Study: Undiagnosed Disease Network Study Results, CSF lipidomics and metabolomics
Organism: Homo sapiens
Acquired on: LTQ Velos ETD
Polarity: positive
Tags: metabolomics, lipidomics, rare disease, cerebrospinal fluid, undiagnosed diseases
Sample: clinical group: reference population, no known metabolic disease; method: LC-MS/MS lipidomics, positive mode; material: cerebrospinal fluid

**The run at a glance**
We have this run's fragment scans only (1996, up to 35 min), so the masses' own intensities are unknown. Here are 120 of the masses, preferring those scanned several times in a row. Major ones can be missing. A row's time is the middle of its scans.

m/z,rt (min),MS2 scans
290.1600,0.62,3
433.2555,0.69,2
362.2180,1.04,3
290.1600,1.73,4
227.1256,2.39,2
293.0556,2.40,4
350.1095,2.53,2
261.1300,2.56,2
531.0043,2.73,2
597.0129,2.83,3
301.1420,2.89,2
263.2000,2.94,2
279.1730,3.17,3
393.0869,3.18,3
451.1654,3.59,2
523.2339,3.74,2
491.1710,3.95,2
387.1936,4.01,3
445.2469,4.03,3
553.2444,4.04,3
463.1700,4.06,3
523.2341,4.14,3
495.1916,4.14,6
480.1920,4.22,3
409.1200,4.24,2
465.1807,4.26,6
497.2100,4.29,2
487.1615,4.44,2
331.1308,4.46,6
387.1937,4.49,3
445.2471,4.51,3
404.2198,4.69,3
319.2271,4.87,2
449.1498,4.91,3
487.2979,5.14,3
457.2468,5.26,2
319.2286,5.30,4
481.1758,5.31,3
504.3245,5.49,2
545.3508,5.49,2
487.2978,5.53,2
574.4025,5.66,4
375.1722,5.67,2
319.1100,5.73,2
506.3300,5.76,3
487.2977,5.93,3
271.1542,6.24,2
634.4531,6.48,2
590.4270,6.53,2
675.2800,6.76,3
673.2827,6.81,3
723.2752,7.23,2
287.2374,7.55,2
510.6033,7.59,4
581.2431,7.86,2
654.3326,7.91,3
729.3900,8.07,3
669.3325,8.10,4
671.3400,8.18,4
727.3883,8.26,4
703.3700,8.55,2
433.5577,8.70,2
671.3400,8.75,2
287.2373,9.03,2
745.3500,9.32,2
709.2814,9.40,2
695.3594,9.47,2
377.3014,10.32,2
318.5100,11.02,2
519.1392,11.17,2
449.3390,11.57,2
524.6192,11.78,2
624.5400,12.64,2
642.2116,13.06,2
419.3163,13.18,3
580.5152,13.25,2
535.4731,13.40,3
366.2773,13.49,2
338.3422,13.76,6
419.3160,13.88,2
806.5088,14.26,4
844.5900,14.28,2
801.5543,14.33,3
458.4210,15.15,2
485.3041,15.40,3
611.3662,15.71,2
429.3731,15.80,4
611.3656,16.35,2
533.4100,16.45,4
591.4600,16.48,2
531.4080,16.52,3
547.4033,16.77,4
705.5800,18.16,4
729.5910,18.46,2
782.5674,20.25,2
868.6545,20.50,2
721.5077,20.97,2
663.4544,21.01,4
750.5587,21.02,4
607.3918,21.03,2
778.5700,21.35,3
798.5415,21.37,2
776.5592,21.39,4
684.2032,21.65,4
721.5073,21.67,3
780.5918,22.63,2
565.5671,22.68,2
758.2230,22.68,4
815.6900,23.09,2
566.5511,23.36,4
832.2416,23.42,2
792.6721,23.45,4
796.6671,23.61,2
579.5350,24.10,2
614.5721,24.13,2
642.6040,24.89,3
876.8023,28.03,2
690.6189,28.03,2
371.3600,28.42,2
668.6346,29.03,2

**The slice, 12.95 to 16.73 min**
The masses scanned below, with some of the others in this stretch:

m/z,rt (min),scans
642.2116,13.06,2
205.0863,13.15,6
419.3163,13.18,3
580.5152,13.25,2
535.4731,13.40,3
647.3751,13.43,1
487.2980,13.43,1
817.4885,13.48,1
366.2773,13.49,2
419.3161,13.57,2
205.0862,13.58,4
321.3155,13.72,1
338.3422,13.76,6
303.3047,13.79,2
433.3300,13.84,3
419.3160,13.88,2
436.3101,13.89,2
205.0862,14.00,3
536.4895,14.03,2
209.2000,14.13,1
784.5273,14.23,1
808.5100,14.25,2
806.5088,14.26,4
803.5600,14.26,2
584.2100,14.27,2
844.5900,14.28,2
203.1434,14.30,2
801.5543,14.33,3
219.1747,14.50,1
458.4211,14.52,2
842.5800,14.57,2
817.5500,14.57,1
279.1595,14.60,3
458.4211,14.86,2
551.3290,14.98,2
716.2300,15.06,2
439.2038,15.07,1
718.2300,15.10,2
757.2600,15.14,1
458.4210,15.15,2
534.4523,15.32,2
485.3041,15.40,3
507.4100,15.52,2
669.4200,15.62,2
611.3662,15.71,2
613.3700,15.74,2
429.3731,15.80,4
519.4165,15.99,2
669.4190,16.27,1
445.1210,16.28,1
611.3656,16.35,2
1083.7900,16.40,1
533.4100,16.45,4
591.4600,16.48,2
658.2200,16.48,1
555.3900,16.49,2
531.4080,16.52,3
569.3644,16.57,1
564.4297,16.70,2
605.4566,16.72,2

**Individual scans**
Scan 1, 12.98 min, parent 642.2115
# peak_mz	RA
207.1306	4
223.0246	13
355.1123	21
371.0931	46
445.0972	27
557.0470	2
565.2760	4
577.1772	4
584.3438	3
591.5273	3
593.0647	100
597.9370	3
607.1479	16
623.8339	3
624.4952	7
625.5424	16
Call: Reads as siloxane background ion. This scan alone may not settle the call. Confidence 0.93.

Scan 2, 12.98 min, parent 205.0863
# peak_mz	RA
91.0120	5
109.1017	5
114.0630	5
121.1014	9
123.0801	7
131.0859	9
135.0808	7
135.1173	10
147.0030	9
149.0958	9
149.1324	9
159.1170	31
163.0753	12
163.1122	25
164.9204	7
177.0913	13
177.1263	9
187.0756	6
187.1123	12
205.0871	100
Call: Tentative composition C12H13O3+. This scan alone may not settle the call.

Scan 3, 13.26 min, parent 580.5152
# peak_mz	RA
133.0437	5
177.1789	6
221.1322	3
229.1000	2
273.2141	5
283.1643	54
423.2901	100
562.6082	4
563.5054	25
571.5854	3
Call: Tentative composition C32H70NO7+. This scan alone may not settle the call. Some main peaks are unassigned, so the spectrum may be mixed.

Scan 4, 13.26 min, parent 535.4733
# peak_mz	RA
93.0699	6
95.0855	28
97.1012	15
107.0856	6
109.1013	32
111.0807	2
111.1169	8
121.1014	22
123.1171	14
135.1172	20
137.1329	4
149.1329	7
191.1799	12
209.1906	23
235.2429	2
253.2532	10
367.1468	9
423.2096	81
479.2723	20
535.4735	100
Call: Ion formula C34H63O4+; adduct and structure open. Confidence 0.95. Class: Glycerolipids.
Fragment ions: 93.0699 C7H9+; 95.0855 C7H11+; 97.1012 C7H13+; 107.0856 C8H11+; 109.1013 C8H13+; 111.1169 C8H15+; 121.1014 C9H13+; 123.1171 C9H15+; 135.1172 C10H15+; 137.1329 C10H17+; 149.1329 C11H17+; 191.1799 C14H23+; 209.1906 C14H25O+; 253.2532 C17H33O+; 535.4735 precursor

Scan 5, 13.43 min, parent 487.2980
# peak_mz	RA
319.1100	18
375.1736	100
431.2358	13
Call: [M+H]+ of C29H43O4P; best candidate, uncertain: CC(C)(C)c1cc2c(c(C(C)(C)C)c1)OP(=O)(O)Oc1c(cc(C(C)(C)C)cc1C(C)(C)C)C2. Confidence 0.54.
Fragment ions: 319.1100 C17H20O4P+; 375.1736 C21H28O4P+; 431.2358 C25H36O4P+
Candidates for C29H43O4P [M+H]+, with the chance of each: 0.54 CC(C)(C)c1cc2c(c(C(C)(C)C)c1)OP(=O)(O)Oc1c(cc(C(C)(C)C)cc1C(C)(C)C)C2; 0.04 CC(C)(C)c1ccc2c(C(C)(C)C)c1Cc1c(C(C)(C)C)ccc(c1C(C)(C)C)OP(=O)(O)O2; 0.04 COP1(=O)Oc2c(cc(C(C)(C)C)cc2C(C)(C)C)-c2cc(C(C)(C)C)cc(C(C)(C)C)c2O1; 0.04 CC(C)(C)c1cc2c(c(C(C)(C)C)c1)Cc1c(cc(C(C)(C)C)cc1C(C)(C)C)OP(=O)(O)O2; 0.34 something else

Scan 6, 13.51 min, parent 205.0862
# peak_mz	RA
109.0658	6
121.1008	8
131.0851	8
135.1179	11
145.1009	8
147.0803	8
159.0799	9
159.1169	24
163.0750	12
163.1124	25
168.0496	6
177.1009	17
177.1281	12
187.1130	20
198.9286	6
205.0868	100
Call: Tentative composition C12H13O3+. This scan alone may not settle the call.

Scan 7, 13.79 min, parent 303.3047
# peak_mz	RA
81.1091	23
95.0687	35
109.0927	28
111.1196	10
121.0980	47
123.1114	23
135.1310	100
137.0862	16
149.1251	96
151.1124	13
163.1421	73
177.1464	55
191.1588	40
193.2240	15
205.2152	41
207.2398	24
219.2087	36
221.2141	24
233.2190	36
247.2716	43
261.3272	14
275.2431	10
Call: Ion formula C22H39+; adduct and structure open. This scan alone may not settle the call.

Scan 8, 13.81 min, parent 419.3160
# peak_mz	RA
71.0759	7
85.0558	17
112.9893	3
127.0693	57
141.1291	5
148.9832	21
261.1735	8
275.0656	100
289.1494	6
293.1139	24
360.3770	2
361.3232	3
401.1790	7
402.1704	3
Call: Tentative composition C26H43O4+. This scan alone may not settle the call. Some main peaks are unassigned, so the spectrum may be mixed.

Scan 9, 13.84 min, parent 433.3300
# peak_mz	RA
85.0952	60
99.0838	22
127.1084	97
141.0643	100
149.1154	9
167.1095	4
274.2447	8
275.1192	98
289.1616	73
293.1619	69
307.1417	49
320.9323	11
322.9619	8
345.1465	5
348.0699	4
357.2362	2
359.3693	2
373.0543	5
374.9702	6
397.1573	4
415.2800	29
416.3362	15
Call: Tentative composition C27H45O4+. This scan alone may not settle the call. Some main peaks are unassigned, so the spectrum may be mixed.

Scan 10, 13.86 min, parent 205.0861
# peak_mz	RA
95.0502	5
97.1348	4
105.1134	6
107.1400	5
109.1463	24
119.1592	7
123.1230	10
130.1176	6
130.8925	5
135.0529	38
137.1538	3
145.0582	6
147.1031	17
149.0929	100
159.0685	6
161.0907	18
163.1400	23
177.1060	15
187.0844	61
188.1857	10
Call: Tentative composition C12H13O3+. This scan alone may not settle the call. Some main peaks are unassigned, so the spectrum may be mixed.

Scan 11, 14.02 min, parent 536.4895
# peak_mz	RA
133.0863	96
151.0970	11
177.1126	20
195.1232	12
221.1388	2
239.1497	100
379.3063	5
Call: Small ions: 151.0970 C6H15O4+, 133.0863 C6H13O3+. Possible markers: 133.0863 (polyethylene glycol unit).

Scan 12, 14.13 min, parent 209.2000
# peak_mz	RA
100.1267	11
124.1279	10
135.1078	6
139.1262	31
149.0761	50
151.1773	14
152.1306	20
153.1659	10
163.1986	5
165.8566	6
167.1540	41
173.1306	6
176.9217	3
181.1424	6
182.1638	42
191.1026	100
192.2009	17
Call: Mass differences fit C3H6 to 167.1540. Small ions: 167.1540 C10H19N2+.

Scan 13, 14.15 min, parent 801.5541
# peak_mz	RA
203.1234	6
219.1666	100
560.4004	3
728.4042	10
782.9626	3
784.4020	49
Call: Tentative composition C48H73N4O6+. This scan alone may not settle the call. Some main peaks are unassigned, so the spectrum may be mixed.

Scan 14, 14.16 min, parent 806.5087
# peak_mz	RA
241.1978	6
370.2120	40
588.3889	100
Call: C48H69N3NaO6+; most likely C48H69N3O6 as [M+Na]+. No structure assigned. This scan alone may not settle the call. Confidence 0.75.
Fragment ions: 588.3889 C35H53N2NaO4+•

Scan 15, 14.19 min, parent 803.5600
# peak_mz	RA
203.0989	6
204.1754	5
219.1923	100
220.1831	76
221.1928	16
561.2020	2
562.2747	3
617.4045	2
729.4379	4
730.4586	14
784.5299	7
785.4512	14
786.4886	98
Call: Tentative composition C48H73N4O6+. The selected precursor is its M+2 isotope peak.

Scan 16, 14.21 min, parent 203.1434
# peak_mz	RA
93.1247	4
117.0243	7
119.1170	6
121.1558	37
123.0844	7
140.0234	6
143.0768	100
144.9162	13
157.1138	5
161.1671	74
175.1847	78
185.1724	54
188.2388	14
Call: Tentative composition C14H19O+. This scan alone may not settle the call.

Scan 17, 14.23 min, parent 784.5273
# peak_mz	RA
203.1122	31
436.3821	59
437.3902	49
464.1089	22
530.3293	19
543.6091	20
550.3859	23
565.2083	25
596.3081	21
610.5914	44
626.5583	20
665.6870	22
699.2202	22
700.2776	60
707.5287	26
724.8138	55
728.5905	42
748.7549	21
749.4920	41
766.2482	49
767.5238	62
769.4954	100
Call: Appears at about the same time as scan 14, and together they fit one molecule, C48H69N3O6, as [M+Na]+ there and [M+H]+ here. So this ion is probably C48H70N3O6+.

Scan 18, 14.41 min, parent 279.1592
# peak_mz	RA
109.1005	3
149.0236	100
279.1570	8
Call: Tentatively Dibutyl phthalate, CCCCOC(=O)c1ccccc1C(=O)OCCCC or a related isomer (C16H22O4, [M+H]+). Confidence 0.52. Class: Benzene and substituted derivatives.
Fragment ions: 149.0236 C8H5O3+; 279.1570 precursor

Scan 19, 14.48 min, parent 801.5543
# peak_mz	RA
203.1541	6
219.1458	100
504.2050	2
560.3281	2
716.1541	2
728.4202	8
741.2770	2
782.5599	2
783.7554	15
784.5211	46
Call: This mass peaks at the same time as that of scan 14, and the two masses fit one molecule, C48H69N3O6, as [M+Na]+ there and [M+NH4]+ here. [M+NH4]+ of C48H69N3O6; best candidate, uncertain: Irganox 3114, CC(C)(C)c1cc(Cn2c(=O)n(Cc3cc(C(C)(C)C)c(O)c(C(C)(C)C)c3)c(=O)n(Cc3cc(C(C)(C)C)c(O)c(C(C)(C)C)c3)c2=O)cc(C(C)(C)C)c1O. This scan alone may not settle the call. Confidence 0.55.
Fragment ions: 203.1541 C13H19N2+; 219.1458 C8H19N4O3+
Candidates for C48H69N3O6 [M+NH4]+, with the chance of each: 0.55 Irganox 3114, CC(C)(C)c1cc(Cn2c(=O)n(Cc3cc(C(C)(C)C)c(O)c(C(C)(C)C)c3)c(=O)n(Cc3cc(C(C)(C)C)c(O)c(C(C)(C)C)c3)c2=O)cc(C(C)(C)C)c1O; 0.45 something else

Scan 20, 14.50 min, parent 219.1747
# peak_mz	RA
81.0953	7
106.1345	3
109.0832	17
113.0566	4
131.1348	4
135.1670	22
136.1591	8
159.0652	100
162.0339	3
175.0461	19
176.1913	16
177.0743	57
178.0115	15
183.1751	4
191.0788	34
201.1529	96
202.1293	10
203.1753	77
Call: Tentative composition C15H23O+. This scan alone may not settle the call.

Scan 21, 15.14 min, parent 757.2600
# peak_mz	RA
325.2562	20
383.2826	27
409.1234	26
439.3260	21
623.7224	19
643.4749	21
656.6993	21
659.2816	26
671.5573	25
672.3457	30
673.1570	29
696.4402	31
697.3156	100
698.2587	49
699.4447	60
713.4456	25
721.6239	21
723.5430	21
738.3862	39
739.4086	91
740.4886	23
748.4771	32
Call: Mass differences fit H3PO4 to 659.2816.

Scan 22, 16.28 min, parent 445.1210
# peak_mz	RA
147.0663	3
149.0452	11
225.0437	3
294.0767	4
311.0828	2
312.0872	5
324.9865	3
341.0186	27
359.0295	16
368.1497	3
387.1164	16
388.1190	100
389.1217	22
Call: Reads as metal adduct ion. Confidence 0.52.

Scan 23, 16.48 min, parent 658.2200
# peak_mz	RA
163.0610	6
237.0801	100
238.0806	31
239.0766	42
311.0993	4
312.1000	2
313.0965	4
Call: Candidate ion formulas, none certain: C33H37N3NaO8S+ 0.22.

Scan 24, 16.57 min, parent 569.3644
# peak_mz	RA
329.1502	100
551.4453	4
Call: Tentative composition C30H58KO5S+. Another ion of the same compound would help confirm this.

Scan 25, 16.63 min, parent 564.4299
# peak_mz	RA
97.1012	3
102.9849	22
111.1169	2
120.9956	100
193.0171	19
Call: Ion formula C30H62NO6S+; adduct and structure open. Confidence 0.92.
Fragment ions: 102.9849 C3H3O2S+; 120.9956 C3H5O3S+; 193.0171 C6H9O5S+

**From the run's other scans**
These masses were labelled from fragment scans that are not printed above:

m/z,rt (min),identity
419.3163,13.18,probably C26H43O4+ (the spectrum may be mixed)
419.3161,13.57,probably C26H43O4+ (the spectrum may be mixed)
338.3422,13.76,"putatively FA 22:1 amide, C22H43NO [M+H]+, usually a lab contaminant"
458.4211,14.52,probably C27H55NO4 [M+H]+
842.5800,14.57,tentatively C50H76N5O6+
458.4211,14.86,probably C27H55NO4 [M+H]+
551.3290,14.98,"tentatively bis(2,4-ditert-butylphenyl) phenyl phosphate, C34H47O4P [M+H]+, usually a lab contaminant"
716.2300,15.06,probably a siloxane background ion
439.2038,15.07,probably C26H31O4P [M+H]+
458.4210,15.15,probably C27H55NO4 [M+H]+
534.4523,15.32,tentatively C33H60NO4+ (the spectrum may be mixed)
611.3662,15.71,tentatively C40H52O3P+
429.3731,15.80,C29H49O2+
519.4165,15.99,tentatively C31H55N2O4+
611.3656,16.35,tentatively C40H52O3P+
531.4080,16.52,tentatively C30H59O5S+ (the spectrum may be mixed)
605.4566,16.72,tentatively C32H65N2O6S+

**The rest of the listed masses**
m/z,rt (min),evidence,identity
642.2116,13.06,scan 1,probably a siloxane background ion
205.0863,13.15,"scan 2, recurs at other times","tentatively C12H13O3+ (perhaps background, or a peak's tail)"
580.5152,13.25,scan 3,tentatively C32H70NO7+ (the spectrum may be mixed)
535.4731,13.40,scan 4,C34H63O4+
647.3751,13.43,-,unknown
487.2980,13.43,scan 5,"tentatively CC(C)(C)c1cc2c(c(C(C)(C)C)c1)OP(=O)(O)Oc1c(cc(C(C)(C)C)cc1C(C)(C)C)C2, C29H43O4P [M+H]+, usually a lab contaminant"
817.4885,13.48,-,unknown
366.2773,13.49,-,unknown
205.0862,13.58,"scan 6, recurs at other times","tentatively C12H13O3+ (perhaps background, or a peak's tail)"
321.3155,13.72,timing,"probably [M+H-NH3]+ of the molecule that gives 338.3422 (putatively FA 22:1 amide), usually a lab contaminant"
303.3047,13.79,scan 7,probably C22H39+
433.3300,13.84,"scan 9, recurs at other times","tentatively C27H45O4+ (the spectrum may be mixed) (perhaps background, or a peak's tail)"
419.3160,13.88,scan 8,tentatively C26H43O4+ (the spectrum may be mixed)
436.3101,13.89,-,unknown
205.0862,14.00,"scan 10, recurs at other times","tentatively C12H13O3+ (the spectrum may be mixed) (perhaps background, or a peak's tail)"
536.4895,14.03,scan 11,unknown
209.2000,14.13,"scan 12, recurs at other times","unknown (perhaps background, or a peak's tail)"
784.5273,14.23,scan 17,tentatively C48H70N3O6+
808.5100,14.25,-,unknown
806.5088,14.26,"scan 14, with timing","probably [M+Na]+ of the molecule that gives 801.5543 (tentatively Irganox 3114), usually a lab contaminant"
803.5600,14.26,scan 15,perhaps an isotope peak of C48H73N4O6+
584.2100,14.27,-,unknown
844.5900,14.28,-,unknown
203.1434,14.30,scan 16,tentatively C14H19O+
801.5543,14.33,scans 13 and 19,"tentatively Irganox 3114, C48H69N3O6 [M+NH4]+, usually a lab contaminant"
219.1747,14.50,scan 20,tentatively C15H23O+
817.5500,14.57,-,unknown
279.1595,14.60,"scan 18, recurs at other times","tentatively Dibutyl phthalate or an isomer, C16H22O4 [M+H]+, usually a lab contaminant (perhaps background, or a peak's tail)"
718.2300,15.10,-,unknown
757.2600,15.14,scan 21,unknown
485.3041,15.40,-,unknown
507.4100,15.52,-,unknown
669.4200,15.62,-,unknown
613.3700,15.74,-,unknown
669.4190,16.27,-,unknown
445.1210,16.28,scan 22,probably a metal adduct ion
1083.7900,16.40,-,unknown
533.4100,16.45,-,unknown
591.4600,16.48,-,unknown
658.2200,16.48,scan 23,unknown
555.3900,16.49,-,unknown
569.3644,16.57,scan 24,tentatively C30H58KO5S+
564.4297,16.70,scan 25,C30H62NO6S+

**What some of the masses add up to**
- At 13.76 min, 2 masses probably come from one molecule, putatively FA 22:1 amide (C22H43NO), usually a lab contaminant: 338.3422 [M+H]+ and 321.3155 [M+H-NH3]+.
- At 14.33 min, 2 masses probably come from one molecule, tentatively Irganox 3114 (C48H69N3O6), usually a lab contaminant: 801.5543 [M+NH4]+ and 806.5088 [M+Na]+.